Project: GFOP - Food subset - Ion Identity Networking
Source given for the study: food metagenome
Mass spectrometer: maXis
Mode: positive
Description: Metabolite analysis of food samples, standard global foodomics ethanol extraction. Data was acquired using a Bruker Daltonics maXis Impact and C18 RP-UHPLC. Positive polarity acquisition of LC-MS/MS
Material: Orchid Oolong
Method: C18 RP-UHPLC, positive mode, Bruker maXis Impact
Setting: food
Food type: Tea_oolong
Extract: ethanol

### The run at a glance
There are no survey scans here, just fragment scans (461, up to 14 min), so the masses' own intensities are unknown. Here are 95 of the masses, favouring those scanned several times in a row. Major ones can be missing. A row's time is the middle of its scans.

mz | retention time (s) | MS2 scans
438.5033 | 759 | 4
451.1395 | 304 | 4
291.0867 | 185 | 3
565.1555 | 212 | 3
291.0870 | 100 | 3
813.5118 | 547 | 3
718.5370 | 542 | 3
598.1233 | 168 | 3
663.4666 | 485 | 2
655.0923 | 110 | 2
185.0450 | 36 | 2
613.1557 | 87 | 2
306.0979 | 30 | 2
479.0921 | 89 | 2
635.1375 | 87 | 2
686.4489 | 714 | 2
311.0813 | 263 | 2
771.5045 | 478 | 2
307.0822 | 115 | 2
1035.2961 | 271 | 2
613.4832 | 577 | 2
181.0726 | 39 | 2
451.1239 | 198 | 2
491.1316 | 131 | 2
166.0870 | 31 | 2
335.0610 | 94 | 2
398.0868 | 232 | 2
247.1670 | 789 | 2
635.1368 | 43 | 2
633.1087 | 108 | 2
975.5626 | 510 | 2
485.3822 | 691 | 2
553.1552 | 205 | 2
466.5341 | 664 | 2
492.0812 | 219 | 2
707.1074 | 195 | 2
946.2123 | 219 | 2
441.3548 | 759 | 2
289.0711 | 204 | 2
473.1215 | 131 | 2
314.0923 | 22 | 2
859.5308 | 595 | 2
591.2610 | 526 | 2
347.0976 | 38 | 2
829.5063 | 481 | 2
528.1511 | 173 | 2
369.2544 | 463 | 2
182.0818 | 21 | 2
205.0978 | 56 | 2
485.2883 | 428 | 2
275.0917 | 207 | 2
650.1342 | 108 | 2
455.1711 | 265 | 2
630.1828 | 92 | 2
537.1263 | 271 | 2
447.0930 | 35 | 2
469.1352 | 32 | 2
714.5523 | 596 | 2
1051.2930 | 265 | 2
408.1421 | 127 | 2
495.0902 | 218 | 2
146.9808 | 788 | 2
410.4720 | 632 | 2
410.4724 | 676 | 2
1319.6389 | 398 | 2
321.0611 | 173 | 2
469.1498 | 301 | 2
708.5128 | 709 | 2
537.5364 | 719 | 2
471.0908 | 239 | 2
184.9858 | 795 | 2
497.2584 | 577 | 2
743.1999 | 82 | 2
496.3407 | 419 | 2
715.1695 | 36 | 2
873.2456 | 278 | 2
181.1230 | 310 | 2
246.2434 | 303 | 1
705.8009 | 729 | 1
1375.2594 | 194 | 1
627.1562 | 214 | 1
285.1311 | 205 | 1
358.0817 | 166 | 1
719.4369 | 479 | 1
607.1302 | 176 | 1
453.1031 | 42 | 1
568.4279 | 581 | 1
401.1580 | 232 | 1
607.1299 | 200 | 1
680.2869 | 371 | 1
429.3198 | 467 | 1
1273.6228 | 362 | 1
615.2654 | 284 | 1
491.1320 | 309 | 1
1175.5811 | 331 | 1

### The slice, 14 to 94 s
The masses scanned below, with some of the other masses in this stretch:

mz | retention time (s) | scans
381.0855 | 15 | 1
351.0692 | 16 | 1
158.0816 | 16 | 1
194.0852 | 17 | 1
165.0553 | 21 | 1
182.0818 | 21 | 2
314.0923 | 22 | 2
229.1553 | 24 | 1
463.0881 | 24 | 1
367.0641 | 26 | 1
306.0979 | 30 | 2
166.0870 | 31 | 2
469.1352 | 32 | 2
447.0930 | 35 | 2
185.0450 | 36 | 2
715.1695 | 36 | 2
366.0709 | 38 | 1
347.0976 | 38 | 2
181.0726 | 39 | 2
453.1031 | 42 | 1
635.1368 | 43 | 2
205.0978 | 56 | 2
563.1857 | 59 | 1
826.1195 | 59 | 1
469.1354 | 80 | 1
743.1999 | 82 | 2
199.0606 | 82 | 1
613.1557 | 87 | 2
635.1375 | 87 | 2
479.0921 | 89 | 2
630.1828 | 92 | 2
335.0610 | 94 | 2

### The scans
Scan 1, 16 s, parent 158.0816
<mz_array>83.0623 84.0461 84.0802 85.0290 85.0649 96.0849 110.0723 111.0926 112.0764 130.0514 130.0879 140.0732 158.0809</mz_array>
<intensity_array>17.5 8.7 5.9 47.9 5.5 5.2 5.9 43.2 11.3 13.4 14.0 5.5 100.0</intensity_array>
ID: Composition C7H12NO3+; not identified further.

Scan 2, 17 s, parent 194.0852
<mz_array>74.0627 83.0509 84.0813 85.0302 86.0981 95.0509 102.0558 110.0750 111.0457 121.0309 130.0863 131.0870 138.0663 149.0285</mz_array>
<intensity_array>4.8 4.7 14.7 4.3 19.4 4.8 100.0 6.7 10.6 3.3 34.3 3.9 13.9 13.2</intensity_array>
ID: Best ion formula, uncertain: C7H16NO3S+. This spectrum alone may not be enough to confirm it.
Structure candidates for C7H15NO3S [M+H]+, most likely first:
  CCNC(CCS(C)=O)C(=O)O (in silico) (0.14)
  something else (0.86)
Assigned peaks:
  84.0813 C5H10N+
  102.0558 C4H8NO2+ loss of C3H8OS
  130.0863 C6H12NO2+ loss of CH4OS

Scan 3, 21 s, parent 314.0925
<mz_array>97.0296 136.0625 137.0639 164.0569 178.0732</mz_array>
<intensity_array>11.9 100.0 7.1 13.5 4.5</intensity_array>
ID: 5'-Deoxy-5'-(methylsulfinyl)adenosine, C11H15N5O4S, [M+H]+, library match (level 2). SMILES CS(=O)CC1OC(n2cnc3c(N)ncnc32)C(O)C1O. (Nucleosides, nucleotides, and analogues > 5'-deoxyribonucleosides).
Assigned peaks:
  97.0296 C5H5O2+
  136.0625 C5H6N5+ protonated adenine
  164.0569 C6H6N5O+
  178.0732 C7H8N5O+

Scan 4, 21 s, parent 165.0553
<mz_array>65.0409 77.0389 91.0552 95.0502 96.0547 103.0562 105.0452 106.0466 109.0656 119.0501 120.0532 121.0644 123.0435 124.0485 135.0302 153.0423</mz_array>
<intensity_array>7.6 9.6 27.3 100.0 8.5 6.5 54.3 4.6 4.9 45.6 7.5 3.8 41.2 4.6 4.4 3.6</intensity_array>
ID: Best ion formula, uncertain: C9H9O3+. Another ion of the same compound would help confirm this.
Assigned peaks:
  77.0389 C6H5+ loss of C3H4O3
  91.0552 C7H7+ loss of C2H2O3
  95.0502 C6H7O+ loss of C3H2O2
  109.0656 C7H9O+ loss of C2O2
  119.0501 C8H7O+ loss of CH2O2

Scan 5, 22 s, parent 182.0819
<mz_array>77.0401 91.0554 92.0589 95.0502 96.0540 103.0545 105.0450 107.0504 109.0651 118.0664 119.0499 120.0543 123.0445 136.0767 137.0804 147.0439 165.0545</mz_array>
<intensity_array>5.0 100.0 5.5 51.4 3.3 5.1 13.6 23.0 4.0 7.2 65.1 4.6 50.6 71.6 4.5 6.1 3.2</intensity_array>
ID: Level 2: Tyrosine | C9H11NO3 | [M+H]+ | NC(Cc1ccc(O)cc1)C(=O)O.
Assigned peaks:
  91.0554 C7H7+ benzyl/tropylium
  95.0502 C6H7O+ (*c1ccc(O)cc1)
  103.0545 C8H7+ loss of CH5NO3
  107.0504 C7H7O+ hydroxybenzyl
  109.0651 C7H9O+ (*Cc1ccc(O)cc1)
  118.0664 C8H8N+ loss of CH2O2 + H2O
  119.0499 C8H7O+ loss of CH5NO2
  123.0445 C7H7O2+ loss of C2H5NO
  136.0767 C8H10NO+ tyrosine immonium
  147.0439 C9H7O2+ loss of H2O + NH3
  165.0545 C9H9O3+ loss of NH3

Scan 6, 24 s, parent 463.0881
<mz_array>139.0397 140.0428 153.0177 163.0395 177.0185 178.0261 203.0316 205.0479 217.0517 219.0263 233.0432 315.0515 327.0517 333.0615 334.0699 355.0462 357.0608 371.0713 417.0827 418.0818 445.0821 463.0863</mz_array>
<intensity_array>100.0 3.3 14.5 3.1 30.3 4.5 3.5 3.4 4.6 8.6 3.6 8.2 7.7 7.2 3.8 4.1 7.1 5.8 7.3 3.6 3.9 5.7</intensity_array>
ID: Composition C21H19O12+; not identified further.
Assigned peaks:
  139.0397 C7H7O3+
  177.0185 C9H5O4+
  315.0515 C16H11O7+
  327.0517 C17H11O7+
  333.0615 C16H13O8+
  355.0462 C18H11O8+
  357.0608 C18H13O8+
  417.0827 C20H17O10+ loss of CH2O2
  463.0863 precursor

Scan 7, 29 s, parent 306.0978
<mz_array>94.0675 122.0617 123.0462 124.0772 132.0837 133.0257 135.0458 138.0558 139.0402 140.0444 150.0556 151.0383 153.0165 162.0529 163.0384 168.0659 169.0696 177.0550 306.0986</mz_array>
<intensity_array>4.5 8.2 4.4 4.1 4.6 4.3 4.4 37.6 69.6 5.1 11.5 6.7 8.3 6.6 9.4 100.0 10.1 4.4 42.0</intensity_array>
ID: Likely formula C15H15NO6 ([M+H]+, ion C15H16NO6+).
Structure candidates for C15H15NO6 [M+H]+, most likely first:
  Nc1c(O)cc(C2Oc3cc(O)cc(O)c3CC2O)cc1O (0.15)
  Nc1cc(C2Oc3cc(O)cc(O)c3CC2O)cc(O)c1O (in silico) (0.04)
  something else (0.81)
Assigned peaks:
  138.0558 C7H8NO2+
  139.0402 C7H7O3+
  150.0556 C8H8NO2+
  168.0659 C8H10NO3+
  177.0550 C10H9O3+
  306.0986 precursor

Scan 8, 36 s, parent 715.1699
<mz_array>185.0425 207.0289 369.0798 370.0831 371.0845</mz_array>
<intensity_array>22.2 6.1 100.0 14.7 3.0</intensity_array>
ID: Likely formula C14H18O10 ([2M+Na]+, ion C28H36NaO20+). Another ion of the same compound would help confirm this.
Assigned peaks:
  185.0425 C6H10NaO5+
  207.0289 C10H7O5+
  369.0798 C14H18NaO10+

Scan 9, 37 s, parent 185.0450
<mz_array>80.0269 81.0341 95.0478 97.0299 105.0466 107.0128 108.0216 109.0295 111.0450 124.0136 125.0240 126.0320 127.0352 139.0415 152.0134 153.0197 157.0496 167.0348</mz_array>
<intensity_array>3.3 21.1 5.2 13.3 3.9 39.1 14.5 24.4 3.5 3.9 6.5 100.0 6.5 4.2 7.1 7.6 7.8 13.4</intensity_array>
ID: Tentative: 4-O-methylgallic acid (C8H8O5, [M+H]+), COc1c(O)cc(C(=O)O)cc1O, or a close isomer. Compound class: Benzenoids / Benzene and substituted derivatives.
Assigned peaks:
  81.0341 C5H5O+
  109.0295 C6H5O2+ loss of C2H4O3
  111.0450 C6H7O2+ loss of C2H2O3
  125.0240 C6H5O3+ loss of C2H4O2
  126.0320 C6H6O3+•
  153.0197 C7H5O4+ loss of CH4O
  167.0348 C8H7O4+ loss of H2O

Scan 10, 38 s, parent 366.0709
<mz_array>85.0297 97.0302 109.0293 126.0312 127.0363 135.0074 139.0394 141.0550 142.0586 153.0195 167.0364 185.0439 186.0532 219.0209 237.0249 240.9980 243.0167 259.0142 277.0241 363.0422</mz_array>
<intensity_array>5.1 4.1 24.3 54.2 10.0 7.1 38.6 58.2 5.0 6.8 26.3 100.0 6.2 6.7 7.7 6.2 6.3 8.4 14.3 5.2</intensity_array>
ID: By mass alone: 141.0550 C7H9O3+, 139.0394 C7H7O3+, 109.0293 C6H5O2+. No confident formula. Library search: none.

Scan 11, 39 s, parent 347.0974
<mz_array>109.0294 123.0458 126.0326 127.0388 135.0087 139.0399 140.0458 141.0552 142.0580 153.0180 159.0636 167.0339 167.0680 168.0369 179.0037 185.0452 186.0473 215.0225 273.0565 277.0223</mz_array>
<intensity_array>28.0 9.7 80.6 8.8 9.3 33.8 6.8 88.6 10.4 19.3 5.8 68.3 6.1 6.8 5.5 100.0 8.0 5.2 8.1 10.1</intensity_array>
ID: Appears at about the same time as scan 8, and together they fit one molecule, C14H18O10, as [2M+Na]+ there and [M+H]+ here. That would make the ion C14H19O10+.
Assigned peaks:
  109.0294 C6H5O2+
  126.0326 C6H6O3+•
  139.0399 C7H7O3+
  141.0552 C7H9O3+
  153.0180 C7H5O4+
  167.0339 C8H7O4+
  185.0452 C8H9O5+

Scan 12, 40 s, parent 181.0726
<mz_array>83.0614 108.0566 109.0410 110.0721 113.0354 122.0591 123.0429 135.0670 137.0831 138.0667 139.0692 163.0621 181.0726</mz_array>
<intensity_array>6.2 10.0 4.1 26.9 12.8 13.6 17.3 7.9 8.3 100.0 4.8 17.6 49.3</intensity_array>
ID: Theobromine, C7H8N4O2, [M+H]+, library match (level 2). SMILES Cn1cnc2c1c(=O)[nH]c(=O)n2C.
Assigned peaks:
  83.0614 C4H7N2+ loss of C3H2N2O2
  108.0566 C5H6N3+ loss of C2H3NO2
  109.0410 C5H5N2O+ loss of C2H4N2O
  110.0721 C5H8N3+ loss of C2HNO2
  113.0354 C4H5N2O2+ loss of C3H4N2
  122.0591 C5H6N4+•
  123.0429 C5H5N3O+•
  135.0670 C6H7N4+ loss of CH2O2
  137.0831 C6H9N4+ loss of CO2
  138.0667 C6H8N3O+ loss of HNCO
  163.0621 C7H7N4O+ loss of H2O
  181.0726 precursor

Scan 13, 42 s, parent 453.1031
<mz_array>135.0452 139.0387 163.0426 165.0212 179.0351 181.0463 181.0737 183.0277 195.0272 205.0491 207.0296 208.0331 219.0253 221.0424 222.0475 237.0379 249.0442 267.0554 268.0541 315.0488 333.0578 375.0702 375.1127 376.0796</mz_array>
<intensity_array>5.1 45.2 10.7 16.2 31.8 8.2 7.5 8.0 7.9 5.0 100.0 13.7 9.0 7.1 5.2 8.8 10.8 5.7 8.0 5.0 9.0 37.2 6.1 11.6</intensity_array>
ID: Tentative formulas, best first: C14H22N4O11P+, score 0.42. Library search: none.

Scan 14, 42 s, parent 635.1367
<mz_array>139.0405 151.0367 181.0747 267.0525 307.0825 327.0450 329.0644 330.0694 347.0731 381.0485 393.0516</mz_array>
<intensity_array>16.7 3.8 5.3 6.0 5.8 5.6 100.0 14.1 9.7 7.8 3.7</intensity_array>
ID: Composition C30H28NaO14+; not identified further. Class: Flavonoids.
Assigned peaks:
  307.0825 C15H15O7+
  329.0644 C15H14NaO7+
  381.0485 C16H13O11+

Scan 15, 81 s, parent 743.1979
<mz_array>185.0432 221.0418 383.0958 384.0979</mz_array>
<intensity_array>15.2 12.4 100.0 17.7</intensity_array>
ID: Best ion formula, uncertain: C30H40NaO20+.
Assigned peaks:
  185.0432 C6H10NaO5+
  221.0418 C9H10NaO5+
  383.0958 C15H20NaO10+

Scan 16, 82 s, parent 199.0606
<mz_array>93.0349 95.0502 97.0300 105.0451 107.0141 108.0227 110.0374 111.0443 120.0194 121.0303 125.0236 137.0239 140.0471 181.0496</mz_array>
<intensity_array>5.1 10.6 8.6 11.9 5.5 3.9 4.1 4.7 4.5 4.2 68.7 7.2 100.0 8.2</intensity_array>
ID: [M+H]+ of C9H10O5. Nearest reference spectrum Syringic acid, COc1cc(C(=O)O)cc(OC)c1O; the fit is partial, so an isomer is as likely.
Assigned peaks:
  95.0502 C6H7O+
  111.0443 C6H7O2+ loss of C3H4O3
  125.0236 C6H5O3+ loss of C3H6O2
  140.0471 C7H8O3+•
  181.0496 C9H9O4+ loss of H2O

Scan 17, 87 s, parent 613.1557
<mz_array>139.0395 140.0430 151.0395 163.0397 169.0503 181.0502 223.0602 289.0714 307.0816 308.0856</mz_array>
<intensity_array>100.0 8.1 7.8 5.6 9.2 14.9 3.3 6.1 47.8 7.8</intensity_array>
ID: Composition C30H29O14+; not identified further. Class: Flavonoids.
Assigned peaks:
  139.0395 C7H7O3+
  151.0395 C8H7O3+
  163.0397 C9H7O3+
  169.0503 C8H9O4+
  181.0502 C9H9O4+
  289.0714 C15H13O6+
  307.0816 C15H15O7+

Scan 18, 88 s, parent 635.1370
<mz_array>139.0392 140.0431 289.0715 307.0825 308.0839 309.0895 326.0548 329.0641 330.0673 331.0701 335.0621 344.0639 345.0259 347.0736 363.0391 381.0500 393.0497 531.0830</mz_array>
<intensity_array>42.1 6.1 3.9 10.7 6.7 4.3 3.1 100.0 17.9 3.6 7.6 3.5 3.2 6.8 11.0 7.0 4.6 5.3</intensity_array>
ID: Composition C30H28NaO14+; not identified further. Class: Flavonoids.
Assigned peaks:
  139.0392 C7H7O3+
  307.0825 C15H15O7+
  309.0895 C20H14NaO2+
  329.0641 C15H14NaO7+
  335.0621 C12H15O11+
  347.0736 C15H16NaO8+

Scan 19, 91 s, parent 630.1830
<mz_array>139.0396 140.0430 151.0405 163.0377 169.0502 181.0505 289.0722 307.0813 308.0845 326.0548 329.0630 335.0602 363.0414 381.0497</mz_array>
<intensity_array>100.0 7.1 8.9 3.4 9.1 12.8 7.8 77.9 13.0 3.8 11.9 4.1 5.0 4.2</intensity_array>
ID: Composition C30H32NO14+; not identified further.
Assigned peaks:
  139.0396 C7H7O3+
  151.0405 C8H7O3+
  169.0502 C8H9O4+
  181.0505 C9H9O4+
  289.0722 C15H13O6+
  307.0813 C15H15O7+

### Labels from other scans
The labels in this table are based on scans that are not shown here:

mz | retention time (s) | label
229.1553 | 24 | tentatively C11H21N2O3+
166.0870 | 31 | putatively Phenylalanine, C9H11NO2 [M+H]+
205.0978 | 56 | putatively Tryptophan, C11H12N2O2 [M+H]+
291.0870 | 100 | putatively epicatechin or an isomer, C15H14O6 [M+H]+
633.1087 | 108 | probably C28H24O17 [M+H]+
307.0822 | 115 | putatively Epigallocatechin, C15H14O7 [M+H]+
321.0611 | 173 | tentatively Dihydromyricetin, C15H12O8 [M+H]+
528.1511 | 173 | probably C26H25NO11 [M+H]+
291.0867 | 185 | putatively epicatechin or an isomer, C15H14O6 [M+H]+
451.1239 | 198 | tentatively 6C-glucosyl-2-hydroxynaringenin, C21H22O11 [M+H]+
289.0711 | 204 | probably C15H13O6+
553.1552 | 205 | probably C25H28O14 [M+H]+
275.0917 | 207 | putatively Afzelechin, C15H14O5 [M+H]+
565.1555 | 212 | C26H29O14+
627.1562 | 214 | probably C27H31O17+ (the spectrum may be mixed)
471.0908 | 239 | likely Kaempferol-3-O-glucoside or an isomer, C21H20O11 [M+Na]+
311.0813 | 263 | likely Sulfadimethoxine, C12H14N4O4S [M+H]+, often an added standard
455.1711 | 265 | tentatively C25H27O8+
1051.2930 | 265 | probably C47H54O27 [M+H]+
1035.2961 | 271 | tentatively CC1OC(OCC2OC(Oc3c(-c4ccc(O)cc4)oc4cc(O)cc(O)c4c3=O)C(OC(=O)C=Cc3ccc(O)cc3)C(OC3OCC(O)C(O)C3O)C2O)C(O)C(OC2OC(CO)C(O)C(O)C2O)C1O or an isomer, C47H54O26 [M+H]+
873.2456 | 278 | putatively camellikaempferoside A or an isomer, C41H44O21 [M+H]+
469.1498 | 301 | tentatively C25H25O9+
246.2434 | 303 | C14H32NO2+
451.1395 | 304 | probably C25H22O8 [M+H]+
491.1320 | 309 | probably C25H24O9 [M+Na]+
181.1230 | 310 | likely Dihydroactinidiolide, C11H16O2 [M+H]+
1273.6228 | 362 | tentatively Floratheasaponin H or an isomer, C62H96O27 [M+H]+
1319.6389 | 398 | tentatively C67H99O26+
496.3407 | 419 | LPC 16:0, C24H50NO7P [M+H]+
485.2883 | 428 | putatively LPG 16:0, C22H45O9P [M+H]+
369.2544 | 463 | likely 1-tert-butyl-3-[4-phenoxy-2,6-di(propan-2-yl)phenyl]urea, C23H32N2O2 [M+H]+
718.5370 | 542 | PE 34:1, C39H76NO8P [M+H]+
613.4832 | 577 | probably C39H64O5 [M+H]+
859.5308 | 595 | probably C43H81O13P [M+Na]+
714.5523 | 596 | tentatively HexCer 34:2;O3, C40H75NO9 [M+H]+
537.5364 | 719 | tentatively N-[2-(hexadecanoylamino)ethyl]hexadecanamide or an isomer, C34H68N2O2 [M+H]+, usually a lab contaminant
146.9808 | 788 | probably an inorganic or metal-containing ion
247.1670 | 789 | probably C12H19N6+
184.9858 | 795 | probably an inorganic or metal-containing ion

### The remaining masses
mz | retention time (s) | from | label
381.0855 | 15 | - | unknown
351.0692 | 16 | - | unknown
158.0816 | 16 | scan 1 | probably C7H12NO3+
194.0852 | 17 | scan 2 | tentatively C7H16NO3S+
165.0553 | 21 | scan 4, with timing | probably [M+H-NH3]+ of the molecule that gives 182.0818 (putatively Tyrosine)
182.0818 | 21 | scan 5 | putatively Tyrosine, C9H11NO3 [M+H]+
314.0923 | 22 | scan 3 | putatively 5'-Deoxy-5'-(methylsulfinyl)adenosine, C11H15N5O4S [M+H]+
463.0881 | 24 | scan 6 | C21H19O12+
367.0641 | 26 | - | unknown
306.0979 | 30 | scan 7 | probably C15H15NO6 [M+H]+
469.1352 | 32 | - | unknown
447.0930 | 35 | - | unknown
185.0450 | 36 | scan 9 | tentatively 4-O-methylgallic acid or an isomer, C8H8O5 [M+H]+
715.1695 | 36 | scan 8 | probably C14H18O10 [2M+Na]+
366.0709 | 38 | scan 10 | unknown
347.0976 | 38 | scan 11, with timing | probably [M+H]+ of the molecule that gives 715.1695 (C14H18O10)
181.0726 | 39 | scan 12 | putatively Theobromine, C7H8N4O2 [M+H]+
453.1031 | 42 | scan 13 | unknown
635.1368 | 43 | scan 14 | C30H28NaO14+
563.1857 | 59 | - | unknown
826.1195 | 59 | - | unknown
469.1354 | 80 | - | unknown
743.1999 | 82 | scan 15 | tentatively C30H40NaO20+
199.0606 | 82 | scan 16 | tentatively Syringic acid or an isomer, C9H10O5 [M+H]+
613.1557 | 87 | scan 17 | C30H29O14+
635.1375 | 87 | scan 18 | C30H28NaO14+
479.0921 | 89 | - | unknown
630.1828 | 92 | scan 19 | C30H32NO14+
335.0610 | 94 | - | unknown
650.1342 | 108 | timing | probably [M+NH4]+ of the molecule that gives 633.1087 (C28H24O17)
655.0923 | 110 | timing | probably [M+Na]+ of the molecule that gives 633.1087 (C28H24O17)
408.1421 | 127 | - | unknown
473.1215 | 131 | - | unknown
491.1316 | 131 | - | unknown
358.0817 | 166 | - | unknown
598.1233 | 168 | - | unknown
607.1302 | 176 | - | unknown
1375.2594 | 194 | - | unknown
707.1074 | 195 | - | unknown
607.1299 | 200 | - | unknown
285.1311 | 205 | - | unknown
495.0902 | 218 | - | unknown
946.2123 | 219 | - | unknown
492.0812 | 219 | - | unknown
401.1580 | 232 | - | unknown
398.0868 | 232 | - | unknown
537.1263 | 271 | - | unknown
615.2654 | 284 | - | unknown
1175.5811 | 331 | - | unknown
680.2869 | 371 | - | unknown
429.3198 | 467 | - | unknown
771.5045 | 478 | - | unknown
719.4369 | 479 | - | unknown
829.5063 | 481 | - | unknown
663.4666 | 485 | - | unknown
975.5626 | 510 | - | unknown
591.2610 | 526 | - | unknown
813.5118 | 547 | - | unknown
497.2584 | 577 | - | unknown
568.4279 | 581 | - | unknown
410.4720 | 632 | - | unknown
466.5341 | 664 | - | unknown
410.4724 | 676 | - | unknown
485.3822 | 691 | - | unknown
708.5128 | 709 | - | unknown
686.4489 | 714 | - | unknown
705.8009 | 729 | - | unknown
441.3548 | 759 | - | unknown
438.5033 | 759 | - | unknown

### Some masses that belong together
- At 21 s, 2 masses probably come from one molecule, putatively Tyrosine (C9H11NO3): 182.0818 [M+H]+ and 165.0553 [M+H-NH3]+.
- At 36 s, 2 masses probably come from one molecule, C14H18O10: 715.1695 [2M+Na]+ and 347.0976 [M+H]+.
- At 108 s, 3 masses probably come from one molecule, C28H24O17: 633.1087 [M+H]+, 655.0923 [M+Na]+ and 650.1342 [M+NH4]+.